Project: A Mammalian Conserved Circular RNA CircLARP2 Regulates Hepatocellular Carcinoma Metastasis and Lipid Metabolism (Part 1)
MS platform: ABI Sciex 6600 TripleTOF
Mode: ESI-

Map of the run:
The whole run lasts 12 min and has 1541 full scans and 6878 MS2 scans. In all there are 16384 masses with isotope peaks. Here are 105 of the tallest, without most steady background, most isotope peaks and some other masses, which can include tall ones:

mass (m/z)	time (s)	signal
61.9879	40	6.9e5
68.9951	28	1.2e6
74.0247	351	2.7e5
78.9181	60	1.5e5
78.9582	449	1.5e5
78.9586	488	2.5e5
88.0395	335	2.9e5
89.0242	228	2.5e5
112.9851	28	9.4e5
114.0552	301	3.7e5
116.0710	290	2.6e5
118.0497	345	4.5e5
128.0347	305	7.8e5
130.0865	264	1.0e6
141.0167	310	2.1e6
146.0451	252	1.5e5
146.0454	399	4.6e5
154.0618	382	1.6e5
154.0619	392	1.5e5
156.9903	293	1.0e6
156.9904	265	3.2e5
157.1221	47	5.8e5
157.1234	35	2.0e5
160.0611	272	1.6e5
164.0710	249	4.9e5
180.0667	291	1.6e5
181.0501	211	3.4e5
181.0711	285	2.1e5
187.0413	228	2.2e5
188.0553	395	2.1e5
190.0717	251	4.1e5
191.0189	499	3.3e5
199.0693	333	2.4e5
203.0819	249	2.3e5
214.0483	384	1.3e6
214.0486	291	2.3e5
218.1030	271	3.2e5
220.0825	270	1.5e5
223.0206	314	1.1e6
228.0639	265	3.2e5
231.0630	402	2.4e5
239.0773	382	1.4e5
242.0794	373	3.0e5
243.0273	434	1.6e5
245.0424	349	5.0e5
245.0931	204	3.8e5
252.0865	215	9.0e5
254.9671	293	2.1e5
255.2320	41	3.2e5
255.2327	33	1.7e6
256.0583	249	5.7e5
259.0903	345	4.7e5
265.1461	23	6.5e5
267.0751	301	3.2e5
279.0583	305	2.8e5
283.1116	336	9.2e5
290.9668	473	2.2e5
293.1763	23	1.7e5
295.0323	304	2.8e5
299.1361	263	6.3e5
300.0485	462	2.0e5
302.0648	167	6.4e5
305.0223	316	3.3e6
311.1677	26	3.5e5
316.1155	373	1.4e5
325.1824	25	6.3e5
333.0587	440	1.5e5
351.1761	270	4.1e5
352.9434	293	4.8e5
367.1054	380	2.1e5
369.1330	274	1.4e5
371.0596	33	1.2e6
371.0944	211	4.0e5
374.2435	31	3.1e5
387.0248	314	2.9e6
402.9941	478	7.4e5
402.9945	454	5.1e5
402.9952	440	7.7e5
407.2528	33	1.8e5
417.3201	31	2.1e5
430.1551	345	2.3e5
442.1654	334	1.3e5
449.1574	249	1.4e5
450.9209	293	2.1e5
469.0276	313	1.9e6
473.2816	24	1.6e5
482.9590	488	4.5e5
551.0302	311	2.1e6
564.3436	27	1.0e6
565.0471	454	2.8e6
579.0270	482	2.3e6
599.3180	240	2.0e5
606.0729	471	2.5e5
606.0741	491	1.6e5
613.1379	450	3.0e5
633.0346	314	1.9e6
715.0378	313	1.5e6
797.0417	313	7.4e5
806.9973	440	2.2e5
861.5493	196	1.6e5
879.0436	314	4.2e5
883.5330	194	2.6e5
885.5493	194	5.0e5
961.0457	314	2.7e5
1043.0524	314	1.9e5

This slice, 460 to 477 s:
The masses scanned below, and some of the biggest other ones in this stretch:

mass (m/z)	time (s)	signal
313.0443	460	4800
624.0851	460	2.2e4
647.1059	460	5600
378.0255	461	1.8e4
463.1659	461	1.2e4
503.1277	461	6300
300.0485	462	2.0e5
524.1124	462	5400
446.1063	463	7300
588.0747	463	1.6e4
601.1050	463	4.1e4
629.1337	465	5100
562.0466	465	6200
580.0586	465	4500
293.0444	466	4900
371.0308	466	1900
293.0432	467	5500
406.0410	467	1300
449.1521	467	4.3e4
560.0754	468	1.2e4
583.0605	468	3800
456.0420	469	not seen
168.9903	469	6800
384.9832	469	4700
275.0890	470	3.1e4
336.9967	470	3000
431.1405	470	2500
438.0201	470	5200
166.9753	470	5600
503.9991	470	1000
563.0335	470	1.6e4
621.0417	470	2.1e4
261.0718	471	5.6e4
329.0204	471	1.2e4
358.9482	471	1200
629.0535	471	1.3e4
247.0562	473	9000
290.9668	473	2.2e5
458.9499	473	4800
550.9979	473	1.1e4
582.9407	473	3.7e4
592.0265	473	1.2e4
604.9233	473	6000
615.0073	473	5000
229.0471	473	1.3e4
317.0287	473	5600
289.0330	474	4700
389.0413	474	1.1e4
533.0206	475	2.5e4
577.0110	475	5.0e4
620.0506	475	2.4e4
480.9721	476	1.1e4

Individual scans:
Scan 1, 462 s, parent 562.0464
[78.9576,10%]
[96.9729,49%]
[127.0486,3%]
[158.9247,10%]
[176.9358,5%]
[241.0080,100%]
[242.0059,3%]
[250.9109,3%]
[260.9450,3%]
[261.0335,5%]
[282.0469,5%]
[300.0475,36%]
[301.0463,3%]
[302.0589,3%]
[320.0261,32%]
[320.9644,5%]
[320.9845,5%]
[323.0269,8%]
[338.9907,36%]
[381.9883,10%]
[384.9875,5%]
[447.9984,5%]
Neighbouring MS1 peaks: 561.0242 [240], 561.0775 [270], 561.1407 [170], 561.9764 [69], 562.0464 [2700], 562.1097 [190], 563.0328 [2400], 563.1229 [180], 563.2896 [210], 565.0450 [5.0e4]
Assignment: Ion formula probably C15H22N3O16P2-.
Peak formulas, by exact mass:
- 78.9576 O3P-

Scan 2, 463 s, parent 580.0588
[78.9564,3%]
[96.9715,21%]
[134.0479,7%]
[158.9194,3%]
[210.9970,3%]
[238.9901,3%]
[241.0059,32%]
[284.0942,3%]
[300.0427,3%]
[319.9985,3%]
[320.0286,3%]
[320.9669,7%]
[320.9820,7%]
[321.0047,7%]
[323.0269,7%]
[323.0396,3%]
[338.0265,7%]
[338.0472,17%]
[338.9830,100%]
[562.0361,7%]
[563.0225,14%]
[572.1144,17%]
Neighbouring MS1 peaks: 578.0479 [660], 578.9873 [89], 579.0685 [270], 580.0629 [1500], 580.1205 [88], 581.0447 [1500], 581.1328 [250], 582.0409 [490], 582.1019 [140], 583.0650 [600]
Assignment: Ion formula probably C15H24N3O17P2-. A better scan would help confirm this.

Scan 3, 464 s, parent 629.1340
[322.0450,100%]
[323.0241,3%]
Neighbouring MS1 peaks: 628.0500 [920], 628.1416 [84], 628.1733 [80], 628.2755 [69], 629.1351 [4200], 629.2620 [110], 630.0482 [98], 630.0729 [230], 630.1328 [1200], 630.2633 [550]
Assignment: Likely formula C20H31N4O17P ([M-H]-, ion C20H30N4O17P-).
Possible structures for C20H31N4O17P [M-H]- (probability):
- CMP-N-glycoloyl-beta-neuraminic acid, Nc1ccn(C2OC(COP(=O)(O)OC3(C(=O)O)CC(O)C(NC(=O)CO)C(C(O)C(O)CO)O3)C(O)C2O)c(=O)n1, p=49%
- Nc1ccn(C2OC(COP(=O)(O)OCC(O)C(O)C3OC(O)(C(=O)O)CC(O)C3NC(=O)CO)C(O)C2O)c(=O)n1, p=4%
- CC(=O)NC1C(O)CC(OOP(=O)(O)OCC2OC(n3ccc(N)nc3=O)C(O)C2O)(C(=O)O)OC1C(O)C(O)CO, p=3%
- something else, p=44%

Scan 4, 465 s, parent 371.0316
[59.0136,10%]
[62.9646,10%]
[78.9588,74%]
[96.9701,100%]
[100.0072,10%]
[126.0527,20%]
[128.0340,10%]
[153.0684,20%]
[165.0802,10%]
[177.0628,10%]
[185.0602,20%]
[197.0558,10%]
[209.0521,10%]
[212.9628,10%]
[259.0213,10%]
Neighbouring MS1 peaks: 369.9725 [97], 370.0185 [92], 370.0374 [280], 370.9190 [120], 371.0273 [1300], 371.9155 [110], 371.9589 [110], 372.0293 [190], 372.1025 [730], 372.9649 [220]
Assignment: Reads as inorganic or metal-containing ion. A better scan would help confirm this.

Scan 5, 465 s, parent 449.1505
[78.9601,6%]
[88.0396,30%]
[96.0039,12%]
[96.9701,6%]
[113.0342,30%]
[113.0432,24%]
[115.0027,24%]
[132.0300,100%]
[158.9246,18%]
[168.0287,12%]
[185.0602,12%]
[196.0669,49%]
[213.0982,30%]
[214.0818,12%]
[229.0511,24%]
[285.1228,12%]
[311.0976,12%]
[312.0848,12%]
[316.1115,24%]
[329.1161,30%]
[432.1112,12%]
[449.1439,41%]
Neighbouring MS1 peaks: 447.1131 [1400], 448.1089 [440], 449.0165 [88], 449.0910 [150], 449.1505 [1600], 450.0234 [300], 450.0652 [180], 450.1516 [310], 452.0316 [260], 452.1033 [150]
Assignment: The ion is C16H25N4O11-. A better scan would help confirm this.
Peak formulas, by exact mass:
- 312.0848 C12H14N3O7-
- 285.1228 C11H17N4O5-
- 214.0818 C8H12N3O4-
- 185.0602 C12H9O2-
- 132.0300 C4H6NO4-
- 115.0027 C4H3O4-
- 113.0342 C4H5N2O2-
- 88.0396 C3H6NO2-

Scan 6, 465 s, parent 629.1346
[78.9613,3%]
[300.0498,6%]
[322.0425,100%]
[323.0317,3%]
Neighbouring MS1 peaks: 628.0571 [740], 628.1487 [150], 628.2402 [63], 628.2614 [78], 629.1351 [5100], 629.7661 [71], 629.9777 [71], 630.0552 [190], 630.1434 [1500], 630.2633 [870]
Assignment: Likely formula C20H31N4O17P ([M-H]-, ion C20H30N4O17P-).
Possible structures for C20H31N4O17P [M-H]- (probability):
- CMP-N-glycoloyl-beta-neuraminic acid, Nc1ccn(C2OC(COP(=O)(O)OC3(C(=O)O)CC(O)C(NC(=O)CO)C(C(O)C(O)CO)O3)C(O)C2O)c(=O)n1, p=49%
- Nc1ccn(C2OC(COP(=O)(O)OCC(O)C(O)C3OC(O)(C(=O)O)CC(O)C3NC(=O)CO)C(O)C2O)c(=O)n1, p=4%
- CC(=O)NC1C(O)CC(OOP(=O)(O)OCC2OC(n3ccc(N)nc3=O)C(O)C2O)(C(=O)O)OC1C(O)C(O)CO, p=3%
- something else, p=44%

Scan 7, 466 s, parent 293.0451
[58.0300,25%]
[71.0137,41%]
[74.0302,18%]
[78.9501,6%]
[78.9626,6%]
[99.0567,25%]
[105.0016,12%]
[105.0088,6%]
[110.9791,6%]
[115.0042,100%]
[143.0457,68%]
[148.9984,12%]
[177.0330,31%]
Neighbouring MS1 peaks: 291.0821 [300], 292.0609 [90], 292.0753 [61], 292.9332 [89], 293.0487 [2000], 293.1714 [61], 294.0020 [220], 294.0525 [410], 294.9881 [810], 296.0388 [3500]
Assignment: The ion is C9H13N2O7S-. Likely class: Carboxylic acids and derivatives. A better scan would help confirm this.
Peak formulas, by exact mass:
- 177.0330 C5H9N2O3S-
- 143.0457 C5H7N2O3-
- 115.0042 C4H3O4-
- 105.0016 C3H5O2S-
- 99.0567 C4H7N2O-
- 71.0137 C3H3O2-
- 58.0300 C2H4NO-

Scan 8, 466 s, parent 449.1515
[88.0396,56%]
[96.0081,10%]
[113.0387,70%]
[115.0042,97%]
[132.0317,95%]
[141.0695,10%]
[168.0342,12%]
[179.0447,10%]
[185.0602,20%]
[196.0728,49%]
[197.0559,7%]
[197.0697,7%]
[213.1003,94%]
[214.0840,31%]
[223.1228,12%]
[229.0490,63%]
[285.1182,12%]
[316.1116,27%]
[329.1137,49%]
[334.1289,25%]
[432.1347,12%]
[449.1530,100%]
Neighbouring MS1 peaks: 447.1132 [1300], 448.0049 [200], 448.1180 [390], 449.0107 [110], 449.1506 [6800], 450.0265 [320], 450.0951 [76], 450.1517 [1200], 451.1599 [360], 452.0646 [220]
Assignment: Likely formula C16H26N4O11 ([M-H]-, ion C16H25N4O11-).
Possible structures for C16H26N4O11 [M-H]- (probability):
- CC(=O)NC1C(NC(=O)CC(N)C(=O)NC(CC(=O)O)C(=O)O)OC(CO)C(O)C1O (in silico), p=12%
- something else, p=88%
Peak formulas, by exact mass:
- 449.1530 C16H25N4O11- precursor
- 223.1228 C15H15N2-
- 214.0840 C8H12N3O4-
- 213.1003 C8H13N4O3-
- 197.0559 C8H9N2O4-
- 196.0728 C8H10N3O3-
- 185.0602 C12H9O2-
- 179.0447 C8H7N2O3-
- 141.0695 C11H9-
- 132.0317 C4H6NO4-
- 115.0042 C4H3O4-
- 113.0387 C9H5-
- 96.0081 C4H2NO2-
- 88.0396 C3H6NO2-

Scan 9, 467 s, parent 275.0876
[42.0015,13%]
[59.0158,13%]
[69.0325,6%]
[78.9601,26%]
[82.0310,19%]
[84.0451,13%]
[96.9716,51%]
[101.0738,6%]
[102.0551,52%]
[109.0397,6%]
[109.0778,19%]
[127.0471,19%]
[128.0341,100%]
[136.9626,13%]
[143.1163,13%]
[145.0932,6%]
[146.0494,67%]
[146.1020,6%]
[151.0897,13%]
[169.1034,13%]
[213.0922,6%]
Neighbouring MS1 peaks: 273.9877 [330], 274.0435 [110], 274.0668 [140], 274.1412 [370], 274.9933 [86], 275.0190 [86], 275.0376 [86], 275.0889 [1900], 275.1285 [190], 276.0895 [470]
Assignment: The ion is C10H15N2O7-.
Peak formulas, by exact mass:
- 128.0341 C5H6NO3-
- 109.0778 C6H9N2-
- 109.0397 C5H5N2O-
- 102.0551 C4H8NO2-
- 84.0451 C4H6NO-
- 82.0310 C4H4NO-

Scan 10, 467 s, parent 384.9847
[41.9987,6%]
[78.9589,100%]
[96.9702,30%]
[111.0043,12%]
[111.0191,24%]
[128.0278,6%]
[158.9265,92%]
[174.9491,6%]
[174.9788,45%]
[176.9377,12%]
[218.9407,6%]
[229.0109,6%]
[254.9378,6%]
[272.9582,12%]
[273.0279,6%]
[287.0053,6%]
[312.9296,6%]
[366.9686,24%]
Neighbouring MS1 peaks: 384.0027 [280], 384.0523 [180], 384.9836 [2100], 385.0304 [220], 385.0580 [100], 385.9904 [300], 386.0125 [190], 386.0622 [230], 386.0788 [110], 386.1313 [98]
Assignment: Likely formula C9H12N2O11P2 ([M-H]-, ion C9H11N2O11P2-).
Peak formulas, by exact mass:
- 312.9296 C5H3N2O10P2- loss of C4H8O
- 287.0053 C9H8N2O7P- loss of H3PO4
- 272.9582 C5H7O9P2-
- 174.9788 C5H4O5P-
- 111.0191 C4H3N2O2-
- 96.9702 H2O4P-
- 78.9589 O3P-
- 41.9987 CNO-

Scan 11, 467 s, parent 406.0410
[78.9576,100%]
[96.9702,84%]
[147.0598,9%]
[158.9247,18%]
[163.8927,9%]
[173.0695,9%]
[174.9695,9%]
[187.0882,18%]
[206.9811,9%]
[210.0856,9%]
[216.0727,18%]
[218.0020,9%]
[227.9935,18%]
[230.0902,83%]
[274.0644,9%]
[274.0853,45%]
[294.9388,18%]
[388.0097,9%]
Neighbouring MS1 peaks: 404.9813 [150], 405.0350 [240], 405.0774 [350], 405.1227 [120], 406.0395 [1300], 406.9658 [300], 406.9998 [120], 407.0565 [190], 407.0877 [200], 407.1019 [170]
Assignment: Ranked ion formulas (unconfirmed): C15H18Cl2N3O4S-, score 0.12.

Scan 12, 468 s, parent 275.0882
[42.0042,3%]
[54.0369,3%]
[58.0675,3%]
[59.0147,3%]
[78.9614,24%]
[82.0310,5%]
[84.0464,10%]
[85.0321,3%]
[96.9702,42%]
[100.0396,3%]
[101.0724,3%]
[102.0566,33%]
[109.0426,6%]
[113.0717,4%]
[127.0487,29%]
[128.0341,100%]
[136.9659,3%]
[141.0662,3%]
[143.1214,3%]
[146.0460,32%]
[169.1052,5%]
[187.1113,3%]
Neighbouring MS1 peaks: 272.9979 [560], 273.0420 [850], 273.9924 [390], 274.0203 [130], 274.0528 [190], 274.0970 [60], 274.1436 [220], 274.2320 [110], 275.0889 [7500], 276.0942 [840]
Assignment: The ion is C10H15N2O7-. Likely class: Carboxylic acids and derivatives.
Peak formulas, by exact mass:
- 146.0460 C5H8NO4-
- 128.0341 C5H6NO3-
- 102.0566 C4H8NO2-
- 84.0464 C4H6NO-
- 82.0310 C4H4NO-

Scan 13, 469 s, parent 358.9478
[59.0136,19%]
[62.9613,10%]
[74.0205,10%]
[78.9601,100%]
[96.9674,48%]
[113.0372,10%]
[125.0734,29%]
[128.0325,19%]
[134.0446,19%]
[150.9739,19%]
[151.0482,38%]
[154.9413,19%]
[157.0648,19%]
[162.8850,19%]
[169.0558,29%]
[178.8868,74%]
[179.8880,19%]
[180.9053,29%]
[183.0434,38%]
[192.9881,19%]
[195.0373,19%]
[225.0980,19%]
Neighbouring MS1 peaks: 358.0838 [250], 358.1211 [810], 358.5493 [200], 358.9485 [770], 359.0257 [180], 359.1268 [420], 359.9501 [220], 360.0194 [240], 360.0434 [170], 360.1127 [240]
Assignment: By mass alone: 125.0734 C6H9N2O-, 59.0136 C2H3O2-. The spectrum may be mixed.

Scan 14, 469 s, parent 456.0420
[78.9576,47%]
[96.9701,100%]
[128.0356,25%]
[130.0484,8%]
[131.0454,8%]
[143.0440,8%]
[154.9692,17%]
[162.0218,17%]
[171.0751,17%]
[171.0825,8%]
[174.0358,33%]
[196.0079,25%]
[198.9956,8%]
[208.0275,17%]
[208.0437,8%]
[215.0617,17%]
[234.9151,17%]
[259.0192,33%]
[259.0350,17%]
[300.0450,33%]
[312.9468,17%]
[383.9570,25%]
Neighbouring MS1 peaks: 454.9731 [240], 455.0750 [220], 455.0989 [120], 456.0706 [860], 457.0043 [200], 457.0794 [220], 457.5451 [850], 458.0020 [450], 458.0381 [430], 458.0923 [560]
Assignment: Unknown.

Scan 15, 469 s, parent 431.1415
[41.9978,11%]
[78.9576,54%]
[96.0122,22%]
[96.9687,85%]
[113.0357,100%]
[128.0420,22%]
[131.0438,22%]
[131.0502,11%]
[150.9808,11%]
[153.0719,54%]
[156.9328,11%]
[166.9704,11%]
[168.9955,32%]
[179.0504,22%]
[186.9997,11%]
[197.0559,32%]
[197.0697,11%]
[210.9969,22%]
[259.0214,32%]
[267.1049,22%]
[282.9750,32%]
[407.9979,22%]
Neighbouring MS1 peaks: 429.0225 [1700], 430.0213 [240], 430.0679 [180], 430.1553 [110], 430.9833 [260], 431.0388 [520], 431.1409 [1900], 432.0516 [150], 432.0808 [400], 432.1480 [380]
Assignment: The ion is C16H23N4O10-. Another ion of the same compound would help confirm this.
Peak formulas, by exact mass:
- 259.0214 C8H7N2O8-
- 197.0559 C8H9N2O4-
- 186.9997 C5H3N2O6-
- 179.0504 C13H7O-
- 153.0719 C12H9-
- 131.0502 C9H7O-
- 113.0357 C4H5N2O2-
- 41.9978 CNO-

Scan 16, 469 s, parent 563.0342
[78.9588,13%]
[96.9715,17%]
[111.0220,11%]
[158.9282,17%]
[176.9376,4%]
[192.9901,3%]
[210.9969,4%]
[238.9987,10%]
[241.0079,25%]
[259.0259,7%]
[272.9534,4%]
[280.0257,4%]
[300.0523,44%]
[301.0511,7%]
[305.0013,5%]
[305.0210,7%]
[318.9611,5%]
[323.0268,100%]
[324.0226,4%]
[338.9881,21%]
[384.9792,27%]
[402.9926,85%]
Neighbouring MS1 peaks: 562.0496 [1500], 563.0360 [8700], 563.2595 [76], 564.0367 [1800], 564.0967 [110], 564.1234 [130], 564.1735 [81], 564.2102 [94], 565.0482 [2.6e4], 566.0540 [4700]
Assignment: Tentatively O=C1C(O)C(CO)OC(OP(=O)(O)OP(=O)(O)OCC2OC(n3ccc(=O)[nH]c3=O)C(O)C2O)C1O (C15H22N2O17P2, [M-H]-).
Possible structures for C15H22N2O17P2 [M-H]- (probability):
- O=C1C(O)C(CO)OC(OP(=O)(O)OP(=O)(O)OCC2OC(n3ccc(=O)[nH]c3=O)C(O)C2O)C1O, p=70%
- something else, p=30%
Peak formulas, by exact mass:
- 300.0523 C15H10NO6-
- 111.0220 C2H8O3P-
- 78.9588 O3P-

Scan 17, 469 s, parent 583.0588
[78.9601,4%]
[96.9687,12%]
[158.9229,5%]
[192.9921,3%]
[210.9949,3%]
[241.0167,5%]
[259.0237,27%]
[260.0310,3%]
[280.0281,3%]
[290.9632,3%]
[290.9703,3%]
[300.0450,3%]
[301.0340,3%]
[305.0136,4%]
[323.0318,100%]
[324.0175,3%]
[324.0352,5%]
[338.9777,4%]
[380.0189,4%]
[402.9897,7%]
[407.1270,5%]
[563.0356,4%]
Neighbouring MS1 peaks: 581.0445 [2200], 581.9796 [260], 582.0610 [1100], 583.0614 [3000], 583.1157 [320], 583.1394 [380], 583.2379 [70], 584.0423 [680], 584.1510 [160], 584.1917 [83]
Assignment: Precursor ion composition C15H25N2O18P2-; no structure assigned.
Peak formulas, by exact mass:
- 96.9687 H2O4P-

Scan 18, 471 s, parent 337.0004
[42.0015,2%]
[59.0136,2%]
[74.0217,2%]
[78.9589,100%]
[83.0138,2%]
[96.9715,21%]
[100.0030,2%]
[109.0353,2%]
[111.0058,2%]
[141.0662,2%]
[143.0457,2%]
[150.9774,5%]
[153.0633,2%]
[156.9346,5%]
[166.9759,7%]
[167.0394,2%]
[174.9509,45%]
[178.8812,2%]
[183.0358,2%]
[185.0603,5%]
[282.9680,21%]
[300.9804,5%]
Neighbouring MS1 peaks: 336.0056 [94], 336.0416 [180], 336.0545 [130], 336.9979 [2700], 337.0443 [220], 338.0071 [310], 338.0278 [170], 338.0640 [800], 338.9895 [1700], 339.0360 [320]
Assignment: Reads as inorganic or metal-containing ion.

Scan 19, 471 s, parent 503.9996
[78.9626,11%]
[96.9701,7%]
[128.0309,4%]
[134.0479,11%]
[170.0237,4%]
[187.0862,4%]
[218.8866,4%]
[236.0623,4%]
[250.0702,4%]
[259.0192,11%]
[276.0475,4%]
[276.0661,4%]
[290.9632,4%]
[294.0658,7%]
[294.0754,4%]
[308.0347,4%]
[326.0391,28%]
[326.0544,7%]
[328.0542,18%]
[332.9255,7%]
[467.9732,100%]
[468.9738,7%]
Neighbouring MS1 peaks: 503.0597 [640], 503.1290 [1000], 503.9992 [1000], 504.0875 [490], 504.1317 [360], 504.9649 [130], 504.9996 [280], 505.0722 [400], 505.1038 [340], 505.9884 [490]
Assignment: Ranked ion formulas (unconfirmed): C18H13Cl2FN3O9-, score 0.18.

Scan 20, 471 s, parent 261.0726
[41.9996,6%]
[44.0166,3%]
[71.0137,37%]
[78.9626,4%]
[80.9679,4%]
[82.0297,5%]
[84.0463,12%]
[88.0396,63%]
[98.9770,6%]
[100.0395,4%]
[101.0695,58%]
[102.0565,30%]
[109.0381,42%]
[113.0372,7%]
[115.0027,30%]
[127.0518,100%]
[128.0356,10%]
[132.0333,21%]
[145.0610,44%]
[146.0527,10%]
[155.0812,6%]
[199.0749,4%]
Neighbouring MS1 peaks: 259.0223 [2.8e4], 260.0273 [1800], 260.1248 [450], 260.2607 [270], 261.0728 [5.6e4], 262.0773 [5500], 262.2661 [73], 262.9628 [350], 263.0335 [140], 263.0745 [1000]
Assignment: The ion is C9H13N2O7-. Likely class: Carboxylic acids and derivatives.
Peak formulas, by exact mass:
- 155.0812 C7H11N2O2-
- 145.0610 C5H9N2O3-
- 128.0356 C5H6NO3-
- 127.0518 C5H7N2O2-
- 115.0027 C4H3O4-
- 102.0565 C4H8NO2-
- 100.0395 C4H6NO2-
- 88.0396 C3H6NO2-
- 84.0463 C4H6NO-
- 82.0297 C4H4NO-
- 71.0137 C3H3O2-
- 41.9996 CNO-

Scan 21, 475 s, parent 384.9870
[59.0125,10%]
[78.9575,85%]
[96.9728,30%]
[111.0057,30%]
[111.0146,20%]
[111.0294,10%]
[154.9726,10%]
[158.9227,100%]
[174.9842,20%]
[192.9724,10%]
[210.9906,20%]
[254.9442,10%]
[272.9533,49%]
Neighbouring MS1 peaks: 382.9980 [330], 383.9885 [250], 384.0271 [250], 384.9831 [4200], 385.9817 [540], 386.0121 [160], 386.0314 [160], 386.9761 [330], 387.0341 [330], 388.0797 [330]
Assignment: Likely formula C9H12N2O11P2 ([M-H]-, ion C9H11N2O11P2-).

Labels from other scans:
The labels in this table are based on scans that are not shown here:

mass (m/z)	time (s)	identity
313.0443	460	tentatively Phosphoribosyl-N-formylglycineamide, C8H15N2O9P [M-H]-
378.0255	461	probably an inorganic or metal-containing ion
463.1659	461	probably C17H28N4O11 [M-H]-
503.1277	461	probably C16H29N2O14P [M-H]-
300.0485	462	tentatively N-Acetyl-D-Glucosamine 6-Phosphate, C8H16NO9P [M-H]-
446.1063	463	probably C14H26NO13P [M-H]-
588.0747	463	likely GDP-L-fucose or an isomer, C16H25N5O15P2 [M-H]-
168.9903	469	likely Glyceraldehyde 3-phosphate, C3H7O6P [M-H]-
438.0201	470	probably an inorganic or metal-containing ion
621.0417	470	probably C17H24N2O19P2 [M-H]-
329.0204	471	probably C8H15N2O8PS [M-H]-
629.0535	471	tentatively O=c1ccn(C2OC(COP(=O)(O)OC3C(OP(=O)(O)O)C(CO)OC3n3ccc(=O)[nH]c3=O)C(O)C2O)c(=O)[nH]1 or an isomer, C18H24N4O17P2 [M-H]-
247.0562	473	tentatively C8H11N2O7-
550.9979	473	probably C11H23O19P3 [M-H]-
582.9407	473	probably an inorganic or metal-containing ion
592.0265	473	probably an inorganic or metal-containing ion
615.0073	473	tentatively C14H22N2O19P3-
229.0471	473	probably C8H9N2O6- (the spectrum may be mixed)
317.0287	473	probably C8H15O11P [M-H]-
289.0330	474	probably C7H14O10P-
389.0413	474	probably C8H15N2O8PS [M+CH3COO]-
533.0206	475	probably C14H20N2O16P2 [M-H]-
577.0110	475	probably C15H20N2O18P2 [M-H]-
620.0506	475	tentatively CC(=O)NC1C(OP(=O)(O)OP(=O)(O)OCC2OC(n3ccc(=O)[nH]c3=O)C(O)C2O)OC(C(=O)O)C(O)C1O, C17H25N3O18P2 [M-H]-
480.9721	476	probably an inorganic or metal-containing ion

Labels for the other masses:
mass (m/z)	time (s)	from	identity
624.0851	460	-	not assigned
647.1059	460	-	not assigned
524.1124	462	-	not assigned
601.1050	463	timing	probably [2M-H]- of the molecule that gives 300.0485 (tentatively N-Acetyl-D-Glucosamine 6-Phosphate)
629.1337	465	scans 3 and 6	probably C20H31N4O17P [M-H]-
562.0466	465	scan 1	tentatively C15H22N3O16P2-
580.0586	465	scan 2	tentatively C15H24N3O17P2-
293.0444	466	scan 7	probably C9H13N2O7S-
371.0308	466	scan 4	probably an inorganic or metal-containing ion
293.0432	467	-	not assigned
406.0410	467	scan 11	not assigned
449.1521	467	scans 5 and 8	probably C16H26N4O11 [M-H]-
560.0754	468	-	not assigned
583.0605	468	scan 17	C15H25N2O18P2-
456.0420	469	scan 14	not assigned
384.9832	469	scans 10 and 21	probably C9H12N2O11P2 [M-H]-
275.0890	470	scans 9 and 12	C10H15N2O7-
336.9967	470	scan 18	probably an inorganic or metal-containing ion
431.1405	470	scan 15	probably C16H23N4O10-
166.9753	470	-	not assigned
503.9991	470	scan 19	not assigned
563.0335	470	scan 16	tentatively O=C1C(O)C(CO)OC(OP(=O)(O)OP(=O)(O)OCC2OC(n3ccc(=O)[nH]c3=O)C(O)C2O)C1O, C15H22N2O17P2 [M-H]-
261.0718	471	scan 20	C9H13N2O7-
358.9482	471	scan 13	not assigned
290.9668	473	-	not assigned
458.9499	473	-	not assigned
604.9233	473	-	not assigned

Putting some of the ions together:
- At 462 s, 2 masses probably come from one molecule, tentatively N-Acetyl-D-Glucosamine 6-Phosphate (C8H16NO9P): 300.0485 [M-H]- and 601.1050 [2M-H]-.